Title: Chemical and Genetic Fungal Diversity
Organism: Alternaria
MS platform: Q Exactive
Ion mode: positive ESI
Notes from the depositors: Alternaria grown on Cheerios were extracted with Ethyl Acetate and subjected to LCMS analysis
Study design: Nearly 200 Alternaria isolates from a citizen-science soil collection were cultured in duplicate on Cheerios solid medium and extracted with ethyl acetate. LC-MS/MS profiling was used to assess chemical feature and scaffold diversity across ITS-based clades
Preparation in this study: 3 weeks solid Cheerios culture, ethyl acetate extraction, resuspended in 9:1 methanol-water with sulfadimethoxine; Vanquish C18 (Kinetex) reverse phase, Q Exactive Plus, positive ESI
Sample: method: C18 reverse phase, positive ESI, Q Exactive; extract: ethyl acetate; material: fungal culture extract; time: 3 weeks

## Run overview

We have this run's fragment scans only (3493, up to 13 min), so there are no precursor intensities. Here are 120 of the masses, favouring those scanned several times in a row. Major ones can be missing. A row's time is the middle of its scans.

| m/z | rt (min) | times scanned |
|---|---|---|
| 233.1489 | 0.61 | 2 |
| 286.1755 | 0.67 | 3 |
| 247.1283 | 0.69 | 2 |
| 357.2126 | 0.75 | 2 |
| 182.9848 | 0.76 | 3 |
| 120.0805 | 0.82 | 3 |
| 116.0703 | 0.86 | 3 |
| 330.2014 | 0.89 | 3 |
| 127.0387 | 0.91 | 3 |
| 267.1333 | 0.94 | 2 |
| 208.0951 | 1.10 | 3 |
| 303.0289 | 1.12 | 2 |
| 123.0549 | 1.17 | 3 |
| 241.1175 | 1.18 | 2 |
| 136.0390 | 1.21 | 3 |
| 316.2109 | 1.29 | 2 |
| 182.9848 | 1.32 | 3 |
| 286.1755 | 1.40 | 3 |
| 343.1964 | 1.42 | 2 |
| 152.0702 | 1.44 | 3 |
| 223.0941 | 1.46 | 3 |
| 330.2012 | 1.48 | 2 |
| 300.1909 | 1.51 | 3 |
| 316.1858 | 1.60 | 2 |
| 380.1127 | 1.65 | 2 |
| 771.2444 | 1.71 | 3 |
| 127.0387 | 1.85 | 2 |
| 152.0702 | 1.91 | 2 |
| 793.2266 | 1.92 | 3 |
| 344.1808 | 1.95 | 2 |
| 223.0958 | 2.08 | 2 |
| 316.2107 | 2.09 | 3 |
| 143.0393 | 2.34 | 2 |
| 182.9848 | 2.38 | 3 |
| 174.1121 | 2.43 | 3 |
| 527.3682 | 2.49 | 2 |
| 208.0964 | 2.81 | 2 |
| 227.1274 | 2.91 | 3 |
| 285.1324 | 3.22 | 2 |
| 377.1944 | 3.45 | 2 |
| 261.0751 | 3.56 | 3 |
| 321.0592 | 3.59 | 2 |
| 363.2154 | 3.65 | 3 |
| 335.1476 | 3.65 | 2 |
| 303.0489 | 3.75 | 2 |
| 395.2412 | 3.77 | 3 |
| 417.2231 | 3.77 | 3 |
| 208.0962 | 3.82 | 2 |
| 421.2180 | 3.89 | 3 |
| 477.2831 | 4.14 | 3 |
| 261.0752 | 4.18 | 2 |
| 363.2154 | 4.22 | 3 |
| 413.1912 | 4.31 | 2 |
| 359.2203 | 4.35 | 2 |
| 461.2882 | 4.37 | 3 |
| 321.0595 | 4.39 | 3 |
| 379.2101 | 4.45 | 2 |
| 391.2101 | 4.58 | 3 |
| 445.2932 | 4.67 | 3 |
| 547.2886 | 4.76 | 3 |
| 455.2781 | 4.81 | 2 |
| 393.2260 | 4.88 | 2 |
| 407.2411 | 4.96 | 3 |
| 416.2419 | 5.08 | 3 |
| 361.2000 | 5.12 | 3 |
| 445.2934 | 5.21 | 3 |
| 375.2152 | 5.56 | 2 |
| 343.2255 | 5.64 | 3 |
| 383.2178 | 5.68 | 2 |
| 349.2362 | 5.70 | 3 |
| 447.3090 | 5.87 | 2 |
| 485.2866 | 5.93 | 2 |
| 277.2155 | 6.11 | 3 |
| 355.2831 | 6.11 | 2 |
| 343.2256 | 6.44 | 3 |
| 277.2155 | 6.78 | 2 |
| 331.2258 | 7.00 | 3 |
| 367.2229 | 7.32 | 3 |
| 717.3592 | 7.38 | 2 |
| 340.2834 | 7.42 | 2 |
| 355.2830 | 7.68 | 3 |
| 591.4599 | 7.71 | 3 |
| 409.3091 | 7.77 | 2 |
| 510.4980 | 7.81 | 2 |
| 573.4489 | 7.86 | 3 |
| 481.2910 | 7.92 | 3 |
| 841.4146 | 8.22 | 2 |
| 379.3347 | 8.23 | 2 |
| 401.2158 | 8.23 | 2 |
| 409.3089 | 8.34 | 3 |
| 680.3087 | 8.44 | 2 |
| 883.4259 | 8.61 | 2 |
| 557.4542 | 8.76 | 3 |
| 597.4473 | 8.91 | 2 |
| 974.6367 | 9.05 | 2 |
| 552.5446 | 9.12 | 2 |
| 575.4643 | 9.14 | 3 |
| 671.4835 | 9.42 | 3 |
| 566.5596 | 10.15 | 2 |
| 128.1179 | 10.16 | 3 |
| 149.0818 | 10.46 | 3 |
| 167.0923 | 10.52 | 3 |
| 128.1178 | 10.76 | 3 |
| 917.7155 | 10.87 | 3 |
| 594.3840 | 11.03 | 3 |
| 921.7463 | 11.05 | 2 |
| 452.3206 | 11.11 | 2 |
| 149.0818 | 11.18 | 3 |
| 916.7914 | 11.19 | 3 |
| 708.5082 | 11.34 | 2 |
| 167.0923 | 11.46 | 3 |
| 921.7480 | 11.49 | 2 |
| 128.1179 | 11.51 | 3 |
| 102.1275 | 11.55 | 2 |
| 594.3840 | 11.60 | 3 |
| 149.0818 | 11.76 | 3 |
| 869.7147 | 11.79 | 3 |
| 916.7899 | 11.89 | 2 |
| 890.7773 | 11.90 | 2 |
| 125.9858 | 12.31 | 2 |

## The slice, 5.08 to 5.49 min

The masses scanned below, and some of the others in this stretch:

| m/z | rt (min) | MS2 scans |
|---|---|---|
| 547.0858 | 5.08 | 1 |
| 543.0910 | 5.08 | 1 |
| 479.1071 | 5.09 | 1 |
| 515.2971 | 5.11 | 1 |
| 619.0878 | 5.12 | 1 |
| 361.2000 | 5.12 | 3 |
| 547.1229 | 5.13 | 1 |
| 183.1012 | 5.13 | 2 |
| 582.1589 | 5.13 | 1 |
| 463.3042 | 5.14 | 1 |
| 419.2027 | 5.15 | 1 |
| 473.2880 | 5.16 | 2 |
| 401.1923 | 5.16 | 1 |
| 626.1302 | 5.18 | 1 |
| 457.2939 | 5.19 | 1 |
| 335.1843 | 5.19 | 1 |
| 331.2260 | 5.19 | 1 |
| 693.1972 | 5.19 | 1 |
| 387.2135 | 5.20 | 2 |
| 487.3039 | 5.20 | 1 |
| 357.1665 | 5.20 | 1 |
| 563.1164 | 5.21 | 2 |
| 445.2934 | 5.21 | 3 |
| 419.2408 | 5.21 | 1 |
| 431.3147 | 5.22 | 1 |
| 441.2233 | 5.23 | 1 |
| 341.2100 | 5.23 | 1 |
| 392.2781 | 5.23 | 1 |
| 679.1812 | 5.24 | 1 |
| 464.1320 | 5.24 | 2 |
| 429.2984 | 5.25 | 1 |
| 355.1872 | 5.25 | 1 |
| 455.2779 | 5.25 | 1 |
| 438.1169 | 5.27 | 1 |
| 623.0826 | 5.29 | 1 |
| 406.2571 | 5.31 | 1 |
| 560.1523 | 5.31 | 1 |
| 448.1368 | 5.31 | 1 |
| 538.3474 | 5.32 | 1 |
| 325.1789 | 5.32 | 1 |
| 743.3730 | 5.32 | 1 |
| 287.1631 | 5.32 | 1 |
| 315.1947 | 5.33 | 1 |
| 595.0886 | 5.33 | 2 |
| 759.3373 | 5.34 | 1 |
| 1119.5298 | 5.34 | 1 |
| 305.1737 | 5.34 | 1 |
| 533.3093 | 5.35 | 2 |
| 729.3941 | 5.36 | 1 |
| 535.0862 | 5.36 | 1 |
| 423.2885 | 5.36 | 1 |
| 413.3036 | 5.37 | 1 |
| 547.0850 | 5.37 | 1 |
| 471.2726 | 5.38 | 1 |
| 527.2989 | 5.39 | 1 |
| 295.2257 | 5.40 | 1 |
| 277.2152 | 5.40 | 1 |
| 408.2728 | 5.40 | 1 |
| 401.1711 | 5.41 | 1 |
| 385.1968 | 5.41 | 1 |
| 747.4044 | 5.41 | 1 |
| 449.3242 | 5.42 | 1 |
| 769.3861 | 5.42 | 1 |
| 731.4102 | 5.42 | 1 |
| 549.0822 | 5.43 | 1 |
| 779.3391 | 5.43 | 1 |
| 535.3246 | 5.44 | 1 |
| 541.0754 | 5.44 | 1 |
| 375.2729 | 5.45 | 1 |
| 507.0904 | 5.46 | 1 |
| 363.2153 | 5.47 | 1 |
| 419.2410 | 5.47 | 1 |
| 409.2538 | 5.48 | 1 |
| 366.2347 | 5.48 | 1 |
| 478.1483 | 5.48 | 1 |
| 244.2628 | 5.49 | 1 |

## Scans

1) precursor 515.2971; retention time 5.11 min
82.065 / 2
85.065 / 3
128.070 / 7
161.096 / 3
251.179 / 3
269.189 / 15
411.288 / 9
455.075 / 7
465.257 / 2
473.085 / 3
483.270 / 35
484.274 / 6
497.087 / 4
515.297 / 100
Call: Likely formula C28H44O7 ([M+Na]+, ion C28H44NaO7+).
Peaks:
- 85.065: C5H9O+
- 161.096: C11H13O+
- 251.179: C19H23+
- 269.189: C19H25O+
- 411.288: C27H39O3+
- 483.270: C27H40NaO6+ loss of CH4O
- 515.297: C28H44NaO7+ precursor

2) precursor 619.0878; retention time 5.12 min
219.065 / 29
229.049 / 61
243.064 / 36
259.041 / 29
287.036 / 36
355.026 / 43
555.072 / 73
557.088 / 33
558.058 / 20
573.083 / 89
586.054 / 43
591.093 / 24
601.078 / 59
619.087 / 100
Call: Ion C20H25F2N2O16S+; neutral C20H24F2N2O16S, RDBE 9; structure open.
Peaks:
- 555.072: C19H21F2N2O13S+ loss of CH2O2 + H2O
- 557.088: C19H23F2N2O13S+ loss of CH2O3
- 558.058: C18H20F2N2O14S+•
- 573.083: C19H23F2N2O14S+ loss of CH2O2
- 586.054: C19H20F2N2O15S+•
- 591.093: C19H25F2N2O15S+ loss of CO
- 601.078: C20H23F2N2O15S+ loss of H2O
- 619.087: C20H25F2N2O16S+ precursor

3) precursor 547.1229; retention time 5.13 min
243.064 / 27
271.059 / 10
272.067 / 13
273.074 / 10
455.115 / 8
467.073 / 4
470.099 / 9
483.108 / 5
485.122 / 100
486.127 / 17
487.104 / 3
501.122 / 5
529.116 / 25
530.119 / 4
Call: Likely formula C29H22O11 ([M+H]+, ion C29H23O11+).
Peaks:
- 243.064: C14H11O4+
- 271.059: C15H11O5+
- 272.067: C15H12O5+•
- 273.074: C15H13O5+
- 483.108: C28H19O8+ loss of CH2O2 + H2O
- 485.122: C28H21O8+ loss of CH2O3

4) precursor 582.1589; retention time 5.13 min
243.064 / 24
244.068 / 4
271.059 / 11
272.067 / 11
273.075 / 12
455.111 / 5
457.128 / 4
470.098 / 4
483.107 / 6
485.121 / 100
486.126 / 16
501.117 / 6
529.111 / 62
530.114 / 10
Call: Likely formula C29H24O12 ([M+NH4]+, ion C29H28NO12+).
Peaks:
- 243.064: C14H11O4+
- 271.059: C15H11O5+
- 272.067: C15H12O5+•
- 273.075: C15H13O5+
- 455.111: C27H19O7+
- 483.107: C28H19O8+
- 485.121: C28H21O8+
- 501.117: C28H21O9+
- 529.111: C29H21O10+ loss of 2 H2O + NH3

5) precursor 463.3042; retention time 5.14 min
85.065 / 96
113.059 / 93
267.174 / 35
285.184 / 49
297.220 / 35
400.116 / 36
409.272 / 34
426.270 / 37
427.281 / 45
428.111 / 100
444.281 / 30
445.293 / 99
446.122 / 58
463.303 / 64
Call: Likely formula C27H42O6 ([M+H]+, ion C27H43O6+).
Peaks:
- 85.065: C5H9O+
- 113.059: C6H9O2+
- 285.184: C19H25O2+ loss of C8H18O4
- 297.220: C21H29O+ loss of C6H14O5
- 409.272: C27H37O3+ loss of 3 H2O
- 445.293: C27H41O5+ loss of H2O
- 463.303: C27H43O6+ precursor

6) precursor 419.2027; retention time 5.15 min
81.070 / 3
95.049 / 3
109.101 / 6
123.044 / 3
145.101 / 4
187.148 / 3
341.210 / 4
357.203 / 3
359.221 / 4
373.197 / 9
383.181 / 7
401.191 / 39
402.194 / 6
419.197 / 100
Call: Mass differences fit H2O to 401.191, 2 H2O to 383.181, CH2O2 to 373.197. Formula candidates: C21H32NaO7+, score 0.74. If right, neutral C21H32O7, [M+Na]+. Under C21H32NaO7+: assigned ions: 401.191 C21H30NaO6+, 373.197 C20H30NaO5+, 357.203 C20H30NaO4+, 187.148 C14H19+, 145.101 C11H13+, 123.044 C7H7O2+, 109.101 C8H13+, 95.049 C6H7O+, 81.070 C6H9+. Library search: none.

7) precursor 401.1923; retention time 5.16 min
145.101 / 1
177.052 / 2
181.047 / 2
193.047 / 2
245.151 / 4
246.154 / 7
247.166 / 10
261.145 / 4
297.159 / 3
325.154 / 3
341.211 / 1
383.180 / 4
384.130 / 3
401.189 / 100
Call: Fragments with one fitting formula: 145.101 C11H13+. No confident formula. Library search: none.

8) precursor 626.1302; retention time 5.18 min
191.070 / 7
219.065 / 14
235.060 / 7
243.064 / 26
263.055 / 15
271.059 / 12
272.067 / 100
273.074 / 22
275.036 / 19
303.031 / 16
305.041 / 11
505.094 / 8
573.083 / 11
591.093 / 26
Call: Tentative composition C30H28NO12S+. This ion alone may not settle the call.
Peaks:
- 191.070: C11H11O3+
- 219.065: C12H11O4+
- 235.060: C12H11O5+
- 243.064: C14H11O4+
- 263.055: C13H11O6+
- 271.059: C15H11O5+
- 272.067: C15H12O5+•
- 275.036: C14H11O4S+
- 303.031: C15H11O5S+
- 505.094: C27H21O8S+ loss of C3H7NO4
- 573.083: C30H21O10S+ loss of 2 H2O + NH3
- 591.093: C30H23O11S+ loss of H2O + NH3

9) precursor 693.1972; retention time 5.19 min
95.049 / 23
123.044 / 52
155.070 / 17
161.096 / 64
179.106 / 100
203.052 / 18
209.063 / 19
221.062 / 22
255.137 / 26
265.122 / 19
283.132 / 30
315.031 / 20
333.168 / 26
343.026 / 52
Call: Fragments with one fitting formula: 155.070 C8H11O3+, 123.044 C7H7O2+, 95.049 C6H7O+. No confident formula. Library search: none.

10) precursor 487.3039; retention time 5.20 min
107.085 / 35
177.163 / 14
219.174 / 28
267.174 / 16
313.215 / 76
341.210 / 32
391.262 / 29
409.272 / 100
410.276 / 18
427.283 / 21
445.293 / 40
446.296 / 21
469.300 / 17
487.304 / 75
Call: Likely formula C29H42O6 ([M+H]+, ion C29H43O6+). This scan alone may not settle the call.
Peaks:
- 107.085: C8H11+
- 177.163: C13H21+
- 219.174: C15H23O+
- 267.174: C19H23O+
- 313.215: C21H29O2+ loss of C8H14O4
- 341.210: C22H29O3+ loss of C7H14O3
- 391.262: C27H35O2+
- 409.272: C27H37O3+ loss of C2H6O3
- 427.283: C27H39O4+ loss of C2H4O2
- 445.293: C27H41O5+ loss of C2H2O
- 487.304: C29H43O6+ precursor

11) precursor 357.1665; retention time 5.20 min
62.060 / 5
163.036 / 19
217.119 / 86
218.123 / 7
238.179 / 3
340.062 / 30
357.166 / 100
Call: Likely formula C19H26O5 ([M+Na]+, ion C19H26NaO5+).
Peaks:
- 163.036: C7H8NaO3+ loss of C12H18O2
- 217.119: C12H18NaO2+ loss of C7H8O3
- 357.166: C19H26NaO5+ precursor

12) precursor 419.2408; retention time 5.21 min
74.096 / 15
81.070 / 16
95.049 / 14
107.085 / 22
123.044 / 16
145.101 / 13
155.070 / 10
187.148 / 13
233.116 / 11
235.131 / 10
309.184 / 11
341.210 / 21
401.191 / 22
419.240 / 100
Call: Tentative composition C24H35O6+. This scan alone may not settle the call.
Peaks:
- 81.070: C6H9+
- 95.049: C6H7O+
- 107.085: C8H11+
- 123.044: C7H7O2+
- 145.101: C11H13+
- 155.070: C8H11O3+
- 187.148: C14H19+
- 233.116: C14H17O3+ loss of C10H18O3
- 309.184: C21H25O2+
- 341.210: C22H29O3+ loss of C2H6O3
- 419.240: C24H35O6+ precursor
Possible structures for C24H34O6 [M+H]+ (probability):
- Skeletocutin E, CC1=C(CCCCCCCCCCCCCCC2=C(C)C(=O)OC2=O)C(=O)OC1=O 7%
- CC(C)C1=CC23CCC4C(C)(C(=O)O)CCCC4(C)C2CC1C(C(=O)O)C3C(=O)O 3%
- other 90%

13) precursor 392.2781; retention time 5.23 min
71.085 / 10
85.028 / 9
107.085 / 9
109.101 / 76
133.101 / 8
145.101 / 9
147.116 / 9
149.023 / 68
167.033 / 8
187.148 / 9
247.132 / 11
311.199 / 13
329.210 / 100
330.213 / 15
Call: Likely formula C23H34O4 ([M+NH4]+, ion C23H38NO4+).
Peaks:
- 71.085: C5H11+
- 85.028: C4H5O2+
- 107.085: C8H11+
- 109.101: C8H13+
- 133.101: C10H13+
- 145.101: C11H13+
- 147.116: C11H15+
- 149.023: C8H5O3+
- 167.033: C8H7O4+
- 187.148: C14H19+
- 247.132: C15H19O3+ loss of C8H19NO
- 311.199: C21H27O2+
- 329.210: C21H29O3+

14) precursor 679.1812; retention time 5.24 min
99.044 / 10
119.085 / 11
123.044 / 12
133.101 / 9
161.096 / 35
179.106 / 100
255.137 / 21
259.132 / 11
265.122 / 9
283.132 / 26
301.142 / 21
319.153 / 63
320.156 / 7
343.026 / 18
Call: Formula candidates: C26H35N2O19+, score 0.54; C29H36NaO17+, score 0.15. Under C26H35N2O19+: peaks explained: 319.153 C18H23O5+, 301.142 C18H21O4+, 283.132 C18H19O3+, 265.122 C18H17O2+, 259.132 C16H19O3+, 255.137 C17H19O2+, 179.106 C11H15O2+, 161.096 C11H13O+, 133.101 C10H13+, 123.044 C7H7O2+, 119.085 C9H11+, 99.044 C5H7O2+. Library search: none.

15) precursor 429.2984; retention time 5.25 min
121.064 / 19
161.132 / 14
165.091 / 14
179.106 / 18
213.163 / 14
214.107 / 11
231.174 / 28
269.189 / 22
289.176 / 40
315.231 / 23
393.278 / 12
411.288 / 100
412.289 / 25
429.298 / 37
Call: Likely formula C27H40O4 ([M+H]+, ion C27H41O4+).
Peaks:
- 121.064: C8H9O+
- 161.132: C12H17+
- 165.091: C10H13O2+
- 179.106: C11H15O2+
- 213.163: C16H21+
- 231.174: C16H23O+ loss of C11H18O3
- 269.189: C19H25O+ loss of C8H16O3
- 315.231: C21H31O2+ loss of C6H10O2
- 393.278: C27H37O2+ loss of 2 H2O
- 411.288: C27H39O3+ loss of H2O
- 429.298: C27H41O4+ precursor

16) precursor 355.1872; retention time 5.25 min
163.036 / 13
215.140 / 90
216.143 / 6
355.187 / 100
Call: Likely formula C20H28O4 ([M+Na]+, ion C20H28NaO4+).
Peaks:
- 163.036: C7H8NaO3+ loss of C13H20O
- 215.140: C13H20NaO+ loss of C7H8O3
- 355.187: C20H28NaO4+ precursor

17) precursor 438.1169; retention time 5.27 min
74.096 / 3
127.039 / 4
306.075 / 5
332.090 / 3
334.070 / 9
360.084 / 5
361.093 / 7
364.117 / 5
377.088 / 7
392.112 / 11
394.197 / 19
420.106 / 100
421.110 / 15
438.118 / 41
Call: Composition C23H20NO8+; not identified further.
Peaks:
- 127.039: C6H7O3+
- 306.075: C18H12NO4+ loss of C5H8O4
- 334.070: C19H12NO5+ loss of C4H8O3
- 364.117: C21H18NO5+ loss of C2H2O3
- 392.112: C22H18NO6+ loss of CH2O2
- 420.106: C23H18NO7+ loss of H2O
- 438.118: C23H20NO8+ precursor

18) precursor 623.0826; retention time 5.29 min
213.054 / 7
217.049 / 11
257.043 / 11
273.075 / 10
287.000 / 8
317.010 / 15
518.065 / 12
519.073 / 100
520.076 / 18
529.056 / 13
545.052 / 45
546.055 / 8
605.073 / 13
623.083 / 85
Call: Mass differences fit H2O to 605.073. Formula candidates: C22H27N2O15S2+, score 0.74. If right, neutral C22H26N2O15S2, [M+H]+. Under C22H27N2O15S2+: fragments: 605.073 C22H25N2O14S2+, 545.052 C20H21N2O12S2+, 529.056 C20H21N2O11S2+, 519.073 C19H23N2O11S2+. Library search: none.

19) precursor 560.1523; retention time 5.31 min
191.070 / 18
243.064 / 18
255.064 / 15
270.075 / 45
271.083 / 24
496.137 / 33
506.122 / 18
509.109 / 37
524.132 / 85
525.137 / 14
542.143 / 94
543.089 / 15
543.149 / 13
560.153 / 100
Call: Tentatively COc1cc(O)c2c(c1)C1=CC3=Nc4cc(C)c(-c5cc(OC)cc(O)c5C(=O)O)cc4OC3(O)CC1(C)OC2=O or a related isomer (C30H25NO10, [M+H]+). Likely class: Benzoxazines.
Peaks:
- 191.070: C11H11O3+
- 243.064: C14H11O4+
- 255.064: C15H11O4+
- 270.075: C15H12NO4+
- 271.083: C15H13NO4+•
- 496.137: C29H22NO7+ loss of CH2O2 + H2O
- 506.122: C30H20NO7+ loss of 3 H2O
- 509.109: C29H19NO8+•
- 524.132: C30H22NO8+ loss of 2 H2O
- 542.143: C30H24NO9+ loss of H2O
- 560.153: C30H26NO10+ precursor
Possible structures for C30H25NO10 [M+H]+ (probability):
- COc1cc(O)c2c(c1)C1=CC3=Nc4cc(C)c(-c5cc(OC)cc(O)c5C(=O)O)cc4OC3(O)CC1(C)OC2=O 41%
- other 59%

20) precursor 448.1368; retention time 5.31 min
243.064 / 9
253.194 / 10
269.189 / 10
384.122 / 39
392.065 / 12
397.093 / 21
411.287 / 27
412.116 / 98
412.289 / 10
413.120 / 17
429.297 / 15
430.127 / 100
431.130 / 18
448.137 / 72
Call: Mass differences fit H2O to 430.127, 2 H2O to 412.116, CH2O2 + H2O to 384.122. No confident formula. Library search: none.

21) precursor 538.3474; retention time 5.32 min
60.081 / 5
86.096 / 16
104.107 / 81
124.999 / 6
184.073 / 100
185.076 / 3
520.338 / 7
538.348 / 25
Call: Lipid LPC 18:1;O (C26H52NO8P, [M+H]+); chains and positions are not fixed.
Peaks:
- 60.081: C3H10N+
- 86.096: C5H12N+
- 104.107: C5H14NO+
- 124.999: C2H6O4P+
- 184.073: C5H15NO4P+
- 520.338: C26H51NO7P+ loss of H2O
- 538.348: C26H53NO8P+ precursor

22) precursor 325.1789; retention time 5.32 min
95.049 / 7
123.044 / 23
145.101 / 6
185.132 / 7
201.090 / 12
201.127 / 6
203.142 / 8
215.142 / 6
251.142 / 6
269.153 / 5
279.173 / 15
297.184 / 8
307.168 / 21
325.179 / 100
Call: Composition C21H25O3+; not identified further.
Peaks:
- 95.049: C6H7O+
- 123.044: C7H7O2+
- 145.101: C11H13+ loss of C10H12O3
- 185.132: C14H17+ loss of C7H8O3
- 201.090: C13H13O2+ loss of C8H12O
- 201.127: C14H17O+ loss of C7H8O2
- 203.142: C14H19O+ loss of C7H6O2
- 215.142: C15H19O+ loss of C6H6O2
- 251.142: C18H19O+ loss of C3H6O2
- 269.153: C18H21O2+ loss of C3H4O
- 279.173: C20H23O+ loss of CH2O2
- 297.184: C20H25O2+ loss of CO
- 307.168: C21H23O2+ loss of H2O
- 325.179: C21H25O3+ precursor

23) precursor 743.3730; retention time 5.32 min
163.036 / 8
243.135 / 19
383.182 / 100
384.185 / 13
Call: Tentative composition C42H56NaO10+.
Peaks:
- 163.036: C7H8NaO3+
- 243.135: C14H20NaO2+
- 383.182: C21H28NaO5+

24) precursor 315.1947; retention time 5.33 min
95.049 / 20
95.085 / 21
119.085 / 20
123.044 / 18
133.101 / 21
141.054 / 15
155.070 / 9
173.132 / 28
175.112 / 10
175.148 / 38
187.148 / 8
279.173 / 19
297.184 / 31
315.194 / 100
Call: Composition C20H27O3+; not identified further.
Peaks:
- 95.049: C6H7O+
- 95.085: C7H11+
- 119.085: C9H11+ loss of C11H16O3
- 123.044: C7H7O2+ loss of C13H20O
- 133.101: C10H13+ loss of C10H14O3
- 141.054: C7H9O3+ loss of C13H18
- 155.070: C8H11O3+ loss of C12H16
- 173.132: C13H17+ loss of C7H10O3
- 175.112: C12H15O+ loss of C8H12O2
- 175.148: C13H19+ loss of C7H8O3
- 187.148: C14H19+ loss of C6H8O3
- 279.173: C20H23O+ loss of 2 H2O
- 297.184: C20H25O2+ loss of H2O
- 315.194: C20H27O3+ precursor

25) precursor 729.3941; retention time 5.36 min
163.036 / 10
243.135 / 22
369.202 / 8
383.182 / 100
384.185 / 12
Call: Tentative composition C42H58NaO9+. This ion alone may not settle the call.
Peaks:
- 163.036: C7H8NaO3+
- 243.135: C14H20NaO2+
- 369.202: C21H30NaO4+
- 383.182: C21H28NaO5+

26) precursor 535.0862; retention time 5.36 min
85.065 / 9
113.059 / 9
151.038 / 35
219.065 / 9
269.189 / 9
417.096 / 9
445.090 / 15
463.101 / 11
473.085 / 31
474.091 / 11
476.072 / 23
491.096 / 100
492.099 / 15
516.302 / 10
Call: Mass differences fit CO2 to 491.096. Formula candidates: C27H19O12+, score 0.68. Under C27H19O12+: fragments: 491.096 C26H19O10+, 473.085 C26H17O9+, 463.101 C25H19O9+, 445.090 C25H17O8+, 417.096 C24H17O7+, 219.065 C12H11O4+, 151.038 C8H7O3+. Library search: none.

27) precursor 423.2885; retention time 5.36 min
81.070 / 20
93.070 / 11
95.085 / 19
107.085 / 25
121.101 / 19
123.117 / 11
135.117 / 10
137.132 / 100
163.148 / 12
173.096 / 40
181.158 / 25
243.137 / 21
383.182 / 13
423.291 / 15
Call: Tentative composition C28H39O3+.
Peaks:
- 81.070: C6H9+
- 93.070: C7H9+
- 95.085: C7H11+
- 107.085: C8H11+
- 121.101: C9H13+
- 123.117: C9H15+
- 135.117: C10H15+
- 137.132: C10H17+
- 163.148: C12H19+
- 173.096: C12H13O+
- 181.158: C12H21O+
- 243.137: C16H19O2+ loss of C12H20O
- 423.291: C28H39O3+ precursor

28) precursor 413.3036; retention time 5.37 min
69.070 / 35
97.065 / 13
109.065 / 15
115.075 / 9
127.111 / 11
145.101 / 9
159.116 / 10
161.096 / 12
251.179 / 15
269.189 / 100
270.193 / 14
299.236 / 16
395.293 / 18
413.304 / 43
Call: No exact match. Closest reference: Tigogenin, CC1CCC2(OC1)OC1CC3C4CCC5CC(O)CCC5(C)C4CCC3(C)C1C2C ([M+H-H2O]+ 399.3258), shifted by +13.9793 (+O -H2). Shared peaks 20, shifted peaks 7. Ion formula C27H41O3+. The formula is firmer than the structure.
Peaks:
- 69.070: C5H9+
- 97.065: C6H9O+
- 109.065: C7H9O+
- 115.075: C6H11O2+
- 127.111: C8H15O+
- 145.101: C11H13+
- 159.116: C12H15+
- 161.096: C11H13O+
- 269.189: C19H25O+ loss of C8H16O2
- 299.236: C21H31O+ loss of C6H10O2
- 395.293: C27H39O2+ loss of H2O
- 413.304: C27H41O3+ precursor

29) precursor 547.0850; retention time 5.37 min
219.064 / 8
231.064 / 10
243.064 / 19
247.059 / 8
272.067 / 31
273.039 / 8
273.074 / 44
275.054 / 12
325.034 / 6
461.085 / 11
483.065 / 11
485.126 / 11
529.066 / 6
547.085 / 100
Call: Likely formula C28H18O12 ([M+H]+, ion C28H19O12+).
Peaks:
- 219.064: C12H11O4+
- 231.064: C13H11O4+
- 243.064: C14H11O4+
- 247.059: C13H11O5+
- 272.067: C15H12O5+•
- 273.039: C14H9O6+
- 275.054: C14H11O6+
- 325.034: C17H9O7+
- 461.085: C25H17O9+ loss of C3H2O3
- 547.085: C28H19O12+ precursor

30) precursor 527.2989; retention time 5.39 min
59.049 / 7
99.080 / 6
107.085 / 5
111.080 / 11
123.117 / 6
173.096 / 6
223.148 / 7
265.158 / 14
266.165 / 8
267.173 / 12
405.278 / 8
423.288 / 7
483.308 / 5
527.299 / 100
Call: Formula candidates: C31H43O7+, score 0.89. Under C31H43O7+: fragments: 483.308 C30H43O5+, 423.288 C28H39O3+, 405.278 C28H37O2+, 267.173 C19H23O+, 265.158 C19H21O+, 223.148 C17H19+, 173.096 C12H13O+, 123.117 C9H15+, 111.080 C7H11O+, 107.085 C8H11+, 99.080 C6H11O+, 59.049 C3H7O+. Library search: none.

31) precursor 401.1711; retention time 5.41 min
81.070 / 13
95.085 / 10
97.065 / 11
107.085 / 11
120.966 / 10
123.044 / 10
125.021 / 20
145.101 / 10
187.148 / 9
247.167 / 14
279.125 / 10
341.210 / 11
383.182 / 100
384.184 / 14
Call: Fragments with one fitting formula: 145.101 C11H13+, 123.044 C7H7O2+, 107.085 C8H11+, 97.065 C6H9O+, 95.085 C7H11+, 81.070 C6H9+. No confident formula. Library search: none.

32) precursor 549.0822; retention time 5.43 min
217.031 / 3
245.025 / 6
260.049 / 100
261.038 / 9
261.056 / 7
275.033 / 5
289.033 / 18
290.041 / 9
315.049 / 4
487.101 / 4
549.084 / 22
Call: Formula candidates: C20H25N2O12S2+, score 0.62. If right, neutral C20H24N2O12S2, [M+H]+. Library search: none.

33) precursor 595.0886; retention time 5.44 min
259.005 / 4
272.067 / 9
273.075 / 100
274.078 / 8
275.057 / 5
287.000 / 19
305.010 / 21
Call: Tentative composition C29H23O12S+.
Peaks:
- 259.005: C13H7O4S+
- 273.075: C15H13O5+
- 305.010: C14H9O6S+

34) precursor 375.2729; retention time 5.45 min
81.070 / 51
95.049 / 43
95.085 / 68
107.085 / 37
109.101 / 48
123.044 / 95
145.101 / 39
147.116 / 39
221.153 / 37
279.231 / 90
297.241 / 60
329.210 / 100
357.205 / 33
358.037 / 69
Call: Tentative composition C20H39O6+. This ion alone may not settle the call.
Peaks:
- 81.070: C6H9+
- 95.049: C6H7O+
- 95.085: C7H11+
- 107.085: C8H11+
- 109.101: C8H13+
- 123.044: C7H7O2+
- 145.101: C11H13+
- 147.116: C11H15+
- 279.231: C18H31O2+
- 297.241: C18H33O3+ loss of C2H6O3

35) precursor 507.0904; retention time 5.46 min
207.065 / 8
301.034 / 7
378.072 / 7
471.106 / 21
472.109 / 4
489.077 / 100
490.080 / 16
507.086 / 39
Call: Level 4: C20H15ClF3N8O3+.
Peaks:
- 489.077: C20H13ClF3N8O2+ loss of H2O
- 507.086: C20H15ClF3N8O3+ precursor

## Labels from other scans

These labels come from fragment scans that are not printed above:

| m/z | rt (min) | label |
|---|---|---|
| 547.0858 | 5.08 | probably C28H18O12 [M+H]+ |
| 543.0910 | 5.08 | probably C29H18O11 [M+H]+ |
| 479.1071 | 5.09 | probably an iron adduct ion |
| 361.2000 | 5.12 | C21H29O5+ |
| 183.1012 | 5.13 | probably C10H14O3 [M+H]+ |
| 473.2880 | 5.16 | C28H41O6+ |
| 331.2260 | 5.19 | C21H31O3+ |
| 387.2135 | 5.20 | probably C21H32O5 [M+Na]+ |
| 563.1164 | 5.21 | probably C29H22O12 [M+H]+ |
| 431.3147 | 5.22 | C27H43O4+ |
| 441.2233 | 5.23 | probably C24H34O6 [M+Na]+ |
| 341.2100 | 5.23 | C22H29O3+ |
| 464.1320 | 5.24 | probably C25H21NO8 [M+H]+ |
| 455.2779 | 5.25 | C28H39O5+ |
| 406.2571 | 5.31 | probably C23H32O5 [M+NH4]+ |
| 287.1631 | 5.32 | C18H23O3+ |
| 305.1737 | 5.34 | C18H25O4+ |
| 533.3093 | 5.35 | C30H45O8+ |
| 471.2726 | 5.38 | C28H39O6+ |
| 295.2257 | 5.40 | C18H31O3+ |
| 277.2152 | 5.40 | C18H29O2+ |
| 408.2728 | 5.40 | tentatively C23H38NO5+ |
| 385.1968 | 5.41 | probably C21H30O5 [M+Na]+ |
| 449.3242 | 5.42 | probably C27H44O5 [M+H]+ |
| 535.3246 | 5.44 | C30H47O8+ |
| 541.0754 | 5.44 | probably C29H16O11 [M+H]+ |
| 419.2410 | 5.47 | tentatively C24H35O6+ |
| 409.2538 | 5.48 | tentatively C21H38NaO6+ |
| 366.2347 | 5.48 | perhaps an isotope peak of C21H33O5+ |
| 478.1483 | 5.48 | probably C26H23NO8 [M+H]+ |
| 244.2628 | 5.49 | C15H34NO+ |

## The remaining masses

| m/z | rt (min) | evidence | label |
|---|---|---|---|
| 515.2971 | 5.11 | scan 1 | probably C28H44O7 [M+Na]+ |
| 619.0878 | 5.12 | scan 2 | C20H25F2N2O16S+ |
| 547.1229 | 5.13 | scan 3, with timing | probably [M+H-H2O]+ of the molecule that gives 582.1589 (C29H24O12) |
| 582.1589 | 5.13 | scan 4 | probably C29H24O12 [M+NH4]+ |
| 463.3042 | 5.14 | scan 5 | probably C27H42O6 [M+H]+ |
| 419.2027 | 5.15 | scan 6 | unknown |
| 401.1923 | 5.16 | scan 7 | unknown |
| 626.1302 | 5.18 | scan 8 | tentatively C30H28NO12S+ |
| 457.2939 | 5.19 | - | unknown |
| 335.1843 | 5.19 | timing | probably [M+H]+ of the molecule that gives 357.1665 (C19H26O5) |
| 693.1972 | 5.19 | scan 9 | unknown |
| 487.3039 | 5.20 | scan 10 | probably C29H42O6 [M+H]+ |
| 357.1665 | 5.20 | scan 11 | probably C19H26O5 [M+Na]+ |
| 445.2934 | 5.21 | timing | probably [M+H-H2O]+ of the molecule that gives 463.3042 (C27H42O6) |
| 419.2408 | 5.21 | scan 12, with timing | probably [M+H]+ of the molecule that gives 441.2233 (C24H34O6) |
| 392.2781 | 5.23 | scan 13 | probably C23H34O4 [M+NH4]+ |
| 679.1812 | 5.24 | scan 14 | unknown |
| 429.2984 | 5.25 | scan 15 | probably C27H40O4 [M+H]+ |
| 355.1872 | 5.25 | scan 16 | probably C20H28O4 [M+Na]+ |
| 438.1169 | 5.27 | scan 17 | C23H20NO8+ |
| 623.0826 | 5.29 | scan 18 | unknown |
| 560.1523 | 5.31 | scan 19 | tentatively COc1cc(O)c2c(c1)C1=CC3=Nc4cc(C)c(-c5cc(OC)cc(O)c5C(=O)O)cc4OC3(O)CC1(C)OC2=O or an isomer, C30H25NO10 [M+H]+ |
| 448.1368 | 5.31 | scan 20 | unknown |
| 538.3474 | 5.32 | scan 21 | LPC 18:1;O, C26H52NO8P [M+H]+ |
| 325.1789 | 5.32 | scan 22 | C21H25O3+ |
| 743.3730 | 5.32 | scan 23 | tentatively C42H56NaO10+ |
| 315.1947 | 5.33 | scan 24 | C20H27O3+ |
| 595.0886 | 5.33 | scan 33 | tentatively C29H23O12S+ |
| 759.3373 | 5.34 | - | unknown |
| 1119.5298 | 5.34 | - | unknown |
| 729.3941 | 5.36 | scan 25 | tentatively C42H58NaO9+ |
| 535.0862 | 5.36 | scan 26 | unknown |
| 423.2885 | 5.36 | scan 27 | tentatively C28H39O3+ |
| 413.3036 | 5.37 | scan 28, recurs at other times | C27H41O3+ (perhaps background, or a peak's tail) |
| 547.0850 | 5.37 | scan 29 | probably C28H18O12 [M+H]+ |
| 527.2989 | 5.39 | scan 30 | unknown |
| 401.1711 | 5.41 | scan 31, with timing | probably [M+K]+ of the molecule that gives 385.1968 (C21H30O5) |
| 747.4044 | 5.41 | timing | probably [2M+Na]+ of the molecule that gives 385.1968 (C21H30O5) |
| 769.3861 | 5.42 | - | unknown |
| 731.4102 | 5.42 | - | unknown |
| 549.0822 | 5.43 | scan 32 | unknown |
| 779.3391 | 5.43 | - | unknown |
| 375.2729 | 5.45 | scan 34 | tentatively C20H39O6+ |
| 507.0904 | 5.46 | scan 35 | C20H15ClF3N8O3+ |
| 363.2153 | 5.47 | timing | probably [M+H]+ of the molecule that gives 385.1968 (C21H30O5) |

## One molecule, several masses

- At 5.13 min, 2 masses probably come from one molecule, C29H24O12: 582.1589 [M+NH4]+ and 547.1229 [M+H-H2O]+.
- At 5.14 min, 2 masses probably come from one molecule, C27H42O6: 463.3042 [M+H]+ and 445.2934 [M+H-H2O]+.
- At 5.20 min, 2 masses probably come from one molecule, C19H26O5: 357.1665 [M+Na]+ and 335.1843 [M+H]+.
- At 5.23 min, 2 masses probably come from one molecule, C24H34O6: 441.2233 [M+Na]+ and 419.2408 [M+H]+.
- At 5.41 min, 4 masses probably come from one molecule, C21H30O5: 385.1968 [M+Na]+, 363.2153 [M+H]+, 401.1711 [M+K]+ and 747.4044 [2M+Na]+.